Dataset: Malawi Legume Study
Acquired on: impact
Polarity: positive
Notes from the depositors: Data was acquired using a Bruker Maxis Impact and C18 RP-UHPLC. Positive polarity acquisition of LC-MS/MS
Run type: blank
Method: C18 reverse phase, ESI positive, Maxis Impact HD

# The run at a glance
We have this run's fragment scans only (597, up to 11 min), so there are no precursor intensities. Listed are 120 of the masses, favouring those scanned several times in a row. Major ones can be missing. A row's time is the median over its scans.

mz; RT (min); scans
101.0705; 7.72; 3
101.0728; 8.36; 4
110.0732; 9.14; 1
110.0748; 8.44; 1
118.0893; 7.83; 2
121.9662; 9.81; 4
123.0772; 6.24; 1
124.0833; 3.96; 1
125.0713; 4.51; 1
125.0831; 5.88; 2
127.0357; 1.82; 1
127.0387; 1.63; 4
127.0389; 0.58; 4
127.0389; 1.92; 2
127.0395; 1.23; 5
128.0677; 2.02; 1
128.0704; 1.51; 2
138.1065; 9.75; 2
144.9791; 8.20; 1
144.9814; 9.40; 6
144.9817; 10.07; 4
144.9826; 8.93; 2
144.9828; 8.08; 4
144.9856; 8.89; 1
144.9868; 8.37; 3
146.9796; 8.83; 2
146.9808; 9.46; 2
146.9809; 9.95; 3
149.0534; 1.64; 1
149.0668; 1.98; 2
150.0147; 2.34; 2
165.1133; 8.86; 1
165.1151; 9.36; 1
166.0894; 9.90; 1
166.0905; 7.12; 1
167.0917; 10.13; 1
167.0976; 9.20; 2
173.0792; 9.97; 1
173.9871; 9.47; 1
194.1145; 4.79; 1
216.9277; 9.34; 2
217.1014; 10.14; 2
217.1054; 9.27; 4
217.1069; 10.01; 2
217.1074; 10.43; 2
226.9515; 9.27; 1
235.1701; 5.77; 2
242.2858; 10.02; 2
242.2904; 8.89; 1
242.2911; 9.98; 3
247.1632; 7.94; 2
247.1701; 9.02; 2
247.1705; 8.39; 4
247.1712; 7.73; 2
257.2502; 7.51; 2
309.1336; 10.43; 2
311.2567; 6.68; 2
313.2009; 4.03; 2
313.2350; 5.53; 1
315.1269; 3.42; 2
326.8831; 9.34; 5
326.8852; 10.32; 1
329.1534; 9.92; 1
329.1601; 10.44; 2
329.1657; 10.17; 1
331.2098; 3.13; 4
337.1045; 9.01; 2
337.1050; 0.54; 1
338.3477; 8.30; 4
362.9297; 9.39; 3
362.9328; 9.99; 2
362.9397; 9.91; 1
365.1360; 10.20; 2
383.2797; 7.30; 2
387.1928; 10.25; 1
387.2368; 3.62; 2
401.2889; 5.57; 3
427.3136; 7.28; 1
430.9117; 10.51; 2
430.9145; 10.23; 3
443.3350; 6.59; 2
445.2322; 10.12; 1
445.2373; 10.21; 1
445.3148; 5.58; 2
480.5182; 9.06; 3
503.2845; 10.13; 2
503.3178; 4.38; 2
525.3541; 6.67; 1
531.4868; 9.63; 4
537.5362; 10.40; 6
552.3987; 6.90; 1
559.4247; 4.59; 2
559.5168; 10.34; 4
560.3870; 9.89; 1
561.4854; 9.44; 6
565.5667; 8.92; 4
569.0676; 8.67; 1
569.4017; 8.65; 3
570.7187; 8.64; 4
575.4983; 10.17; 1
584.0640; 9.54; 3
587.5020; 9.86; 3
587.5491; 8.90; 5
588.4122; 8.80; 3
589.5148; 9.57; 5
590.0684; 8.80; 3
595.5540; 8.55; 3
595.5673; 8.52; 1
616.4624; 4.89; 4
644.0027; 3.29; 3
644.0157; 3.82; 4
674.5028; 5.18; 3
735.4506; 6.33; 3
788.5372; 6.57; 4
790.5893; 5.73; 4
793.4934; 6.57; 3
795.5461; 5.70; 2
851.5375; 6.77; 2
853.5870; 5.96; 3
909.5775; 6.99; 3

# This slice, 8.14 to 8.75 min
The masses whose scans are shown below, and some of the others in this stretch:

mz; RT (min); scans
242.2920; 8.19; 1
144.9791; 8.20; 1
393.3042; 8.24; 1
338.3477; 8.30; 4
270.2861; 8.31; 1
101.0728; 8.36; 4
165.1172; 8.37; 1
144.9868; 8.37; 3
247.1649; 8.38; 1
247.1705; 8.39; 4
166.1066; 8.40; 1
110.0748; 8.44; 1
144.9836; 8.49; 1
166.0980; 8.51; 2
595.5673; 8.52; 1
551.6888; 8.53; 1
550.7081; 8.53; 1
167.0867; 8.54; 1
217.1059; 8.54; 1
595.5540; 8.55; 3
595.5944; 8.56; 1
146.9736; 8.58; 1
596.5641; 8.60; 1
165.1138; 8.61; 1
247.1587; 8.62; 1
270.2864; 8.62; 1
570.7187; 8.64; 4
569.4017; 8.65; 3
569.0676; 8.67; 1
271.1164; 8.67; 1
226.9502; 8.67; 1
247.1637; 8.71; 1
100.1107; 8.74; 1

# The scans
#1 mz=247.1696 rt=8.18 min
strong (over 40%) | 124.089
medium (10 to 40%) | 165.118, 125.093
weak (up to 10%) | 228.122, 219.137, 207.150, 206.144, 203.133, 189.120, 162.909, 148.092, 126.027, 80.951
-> Ion formula probably C16H23O2+. This scan alone may not settle the call.
Fragment ions:
- 219.137 C14H19O2+ (loss of C2H4)

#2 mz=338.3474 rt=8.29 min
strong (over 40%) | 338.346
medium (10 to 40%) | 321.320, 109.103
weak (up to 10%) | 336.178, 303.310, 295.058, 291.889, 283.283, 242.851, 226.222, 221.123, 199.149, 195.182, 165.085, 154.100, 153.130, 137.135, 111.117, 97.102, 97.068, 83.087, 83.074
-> Precursor loses NH3 to 321.320, H2O + NH3 to 303.310. Low-mass fragments fit 111.117 C8H15+, 109.103 C8H13+, 97.102 C7H13+.

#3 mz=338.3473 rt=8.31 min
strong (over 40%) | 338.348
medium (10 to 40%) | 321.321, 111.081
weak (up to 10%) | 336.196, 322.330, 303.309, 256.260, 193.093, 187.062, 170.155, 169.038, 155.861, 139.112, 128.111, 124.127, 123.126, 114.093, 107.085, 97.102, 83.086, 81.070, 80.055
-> Precursor loses NH3 to 321.321, H2O + NH3 to 303.309. Low-mass fragments fit 97.102 C7H13+, 83.086 C6H11+, 81.070 C6H9+.

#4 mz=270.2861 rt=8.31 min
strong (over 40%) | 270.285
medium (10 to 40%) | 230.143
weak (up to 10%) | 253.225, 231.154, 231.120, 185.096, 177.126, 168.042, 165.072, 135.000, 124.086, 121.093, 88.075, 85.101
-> Not annotated.

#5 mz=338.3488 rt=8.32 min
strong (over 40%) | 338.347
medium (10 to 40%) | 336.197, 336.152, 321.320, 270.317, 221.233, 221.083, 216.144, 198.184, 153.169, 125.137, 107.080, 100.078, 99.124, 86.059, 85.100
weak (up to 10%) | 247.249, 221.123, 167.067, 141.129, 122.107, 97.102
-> Low-mass fragments fit 97.102 C7H13+, 86.059 C4H8NO+.

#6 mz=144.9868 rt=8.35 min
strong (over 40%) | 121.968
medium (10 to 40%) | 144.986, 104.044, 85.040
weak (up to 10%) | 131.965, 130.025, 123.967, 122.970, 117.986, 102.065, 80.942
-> Likely inorganic or metal-containing ion.

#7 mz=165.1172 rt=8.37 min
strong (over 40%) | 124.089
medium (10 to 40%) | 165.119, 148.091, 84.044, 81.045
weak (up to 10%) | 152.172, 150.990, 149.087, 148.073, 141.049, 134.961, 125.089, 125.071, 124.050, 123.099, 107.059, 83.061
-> Precursor loses NH3 to 148.091.

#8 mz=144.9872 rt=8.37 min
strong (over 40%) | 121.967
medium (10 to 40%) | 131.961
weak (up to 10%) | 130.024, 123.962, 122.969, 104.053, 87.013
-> Likely inorganic or metal-containing ion.

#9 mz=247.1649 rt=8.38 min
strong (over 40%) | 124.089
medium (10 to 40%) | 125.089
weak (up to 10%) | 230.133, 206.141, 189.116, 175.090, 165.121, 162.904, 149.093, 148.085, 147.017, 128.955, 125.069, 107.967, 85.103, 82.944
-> Ion formula probably C12H19N6+. This scan alone may not settle the call. Much of the strong signal is not assigned to this ion.

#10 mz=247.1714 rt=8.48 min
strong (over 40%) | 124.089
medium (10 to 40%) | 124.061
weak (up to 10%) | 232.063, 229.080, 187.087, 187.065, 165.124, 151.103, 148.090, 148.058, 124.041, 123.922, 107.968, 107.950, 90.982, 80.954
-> Ion formula probably C16H23O2+. This scan alone may not settle the call.

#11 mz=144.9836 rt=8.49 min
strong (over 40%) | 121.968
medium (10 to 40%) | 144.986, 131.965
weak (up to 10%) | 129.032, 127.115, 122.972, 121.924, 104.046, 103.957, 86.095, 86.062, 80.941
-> Ion formula probably C5H2N2NaS+. This scan alone may not settle the call. Much of the strong signal is not assigned to this ion.

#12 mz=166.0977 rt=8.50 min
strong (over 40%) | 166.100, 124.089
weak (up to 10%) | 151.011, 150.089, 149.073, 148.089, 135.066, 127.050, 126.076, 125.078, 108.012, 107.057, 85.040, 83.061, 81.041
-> Low-mass fragments fit 83.061 C4H7N2+. Formula candidates: C8H12N3O+ 0.61. The first would be C8H11N3O as [M+H]+.

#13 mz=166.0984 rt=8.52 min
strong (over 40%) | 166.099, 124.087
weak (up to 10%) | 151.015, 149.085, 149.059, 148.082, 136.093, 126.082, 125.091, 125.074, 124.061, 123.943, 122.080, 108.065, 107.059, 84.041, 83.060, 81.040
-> Ion C8H12N3O+, likely [M+H]+ of C8H11N3O; structure open. This scan alone may not settle the call.
Fragment ions:
- 124.087 C6H10N3+ (loss of C2H2O)
- 166.099 precursor

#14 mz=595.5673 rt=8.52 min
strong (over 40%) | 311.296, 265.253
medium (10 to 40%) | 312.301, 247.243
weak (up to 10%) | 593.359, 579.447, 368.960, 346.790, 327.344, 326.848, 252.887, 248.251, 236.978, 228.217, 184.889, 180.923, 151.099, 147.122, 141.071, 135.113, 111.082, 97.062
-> The ion is C38H75O4+. Class: Fatty Acyls.
Fragment ions:
- 111.082 C7H11O+
- 247.243 C18H31+
- 265.253 C18H33O+
- 311.296 C20H39O2+

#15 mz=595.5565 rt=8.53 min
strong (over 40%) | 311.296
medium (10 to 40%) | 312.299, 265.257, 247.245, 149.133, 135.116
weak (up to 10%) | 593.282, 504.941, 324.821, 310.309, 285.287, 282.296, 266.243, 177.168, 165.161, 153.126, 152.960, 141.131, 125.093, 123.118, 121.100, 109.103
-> Low-mass fragments fit 149.133 C11H17+, 135.116 C10H15+.

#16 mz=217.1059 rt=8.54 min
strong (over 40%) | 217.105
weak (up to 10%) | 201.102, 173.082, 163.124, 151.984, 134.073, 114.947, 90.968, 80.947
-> Likely inorganic or metal-containing ion. This scan alone may not settle the call.

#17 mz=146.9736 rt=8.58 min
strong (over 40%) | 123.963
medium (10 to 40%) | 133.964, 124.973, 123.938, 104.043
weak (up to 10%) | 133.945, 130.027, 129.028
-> Likely inorganic or metal-containing ion.

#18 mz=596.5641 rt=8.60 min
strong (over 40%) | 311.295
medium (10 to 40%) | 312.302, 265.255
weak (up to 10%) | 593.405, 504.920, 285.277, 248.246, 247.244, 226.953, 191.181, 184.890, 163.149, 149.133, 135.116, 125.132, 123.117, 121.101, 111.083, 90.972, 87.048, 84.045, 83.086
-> Formula candidates: C37H74NO4+ 0.63. If C37H74NO4+: fragments: 311.295 C20H39O2+, 285.277 C18H37O2+, 247.244 C18H31+, 191.181 C14H23+, 149.133 C11H17+, 135.116 C10H15+, 121.101 C9H13+, 83.086 C6H11+.

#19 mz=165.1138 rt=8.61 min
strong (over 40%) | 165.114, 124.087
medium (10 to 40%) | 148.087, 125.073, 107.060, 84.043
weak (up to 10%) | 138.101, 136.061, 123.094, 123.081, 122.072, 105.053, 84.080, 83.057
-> Ion formula probably C8H13N4+. This scan alone may not settle the call.
Fragment ions:
- 84.080 C5H10N+ (loss of C3H3N3)
- 107.060 C6H7N2+ (loss of C2H6N2)
- 122.072 C6H8N3+ (loss of C2H5N)
- 124.087 C6H10N3+ (loss of C2H3N)
- 148.087 C8H10N3+ (loss of NH3)
- 165.114 precursor

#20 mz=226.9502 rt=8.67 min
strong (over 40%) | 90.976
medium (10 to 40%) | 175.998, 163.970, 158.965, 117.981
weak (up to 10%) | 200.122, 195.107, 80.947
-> Likely salt cluster ion.

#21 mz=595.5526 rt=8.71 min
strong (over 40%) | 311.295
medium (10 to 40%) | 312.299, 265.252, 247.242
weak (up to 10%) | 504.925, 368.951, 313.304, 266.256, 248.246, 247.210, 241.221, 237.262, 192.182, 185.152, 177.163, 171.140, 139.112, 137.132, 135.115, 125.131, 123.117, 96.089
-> Formula candidates: C35H71N4O3+ 0.11.

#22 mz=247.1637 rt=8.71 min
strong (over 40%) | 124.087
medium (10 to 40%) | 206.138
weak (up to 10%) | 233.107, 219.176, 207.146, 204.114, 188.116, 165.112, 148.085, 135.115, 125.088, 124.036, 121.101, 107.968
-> Possibly a dimer of the ion at 124.087. Formula candidates: C11H23N2O4+ 0.08. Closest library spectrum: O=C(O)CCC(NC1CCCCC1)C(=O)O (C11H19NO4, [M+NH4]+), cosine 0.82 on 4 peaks; too weak to name it.

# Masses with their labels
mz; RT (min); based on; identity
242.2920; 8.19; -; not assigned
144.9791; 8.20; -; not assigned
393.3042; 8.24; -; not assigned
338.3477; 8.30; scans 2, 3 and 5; not assigned
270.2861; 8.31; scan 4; not assigned
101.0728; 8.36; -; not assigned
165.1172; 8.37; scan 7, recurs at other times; not assigned (perhaps background, or a peak's tail)
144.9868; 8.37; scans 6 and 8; probably an inorganic or metal-containing ion
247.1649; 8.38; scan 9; tentatively C12H19N6+ (the spectrum may be mixed)
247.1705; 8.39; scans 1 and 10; tentatively C16H23O2+
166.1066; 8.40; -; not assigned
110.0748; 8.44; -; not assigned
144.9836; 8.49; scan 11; tentatively C5H2N2NaS+ (the spectrum may be mixed)
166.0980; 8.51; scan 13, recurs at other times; probably C8H11N3O [M+H]+ (perhaps background, or a peak's tail)
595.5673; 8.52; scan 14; C38H75O4+
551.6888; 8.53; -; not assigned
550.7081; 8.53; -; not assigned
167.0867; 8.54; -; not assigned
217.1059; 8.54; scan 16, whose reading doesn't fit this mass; not assigned
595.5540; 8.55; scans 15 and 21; not assigned
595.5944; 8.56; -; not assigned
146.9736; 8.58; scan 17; probably an inorganic or metal-containing ion
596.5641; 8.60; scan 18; not assigned
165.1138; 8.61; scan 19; tentatively C8H13N4+
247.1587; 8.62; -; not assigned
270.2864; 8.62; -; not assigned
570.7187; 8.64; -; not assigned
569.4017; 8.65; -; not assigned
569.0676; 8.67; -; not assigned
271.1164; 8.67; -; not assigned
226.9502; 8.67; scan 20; probably a salt cluster ion
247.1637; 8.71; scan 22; not assigned
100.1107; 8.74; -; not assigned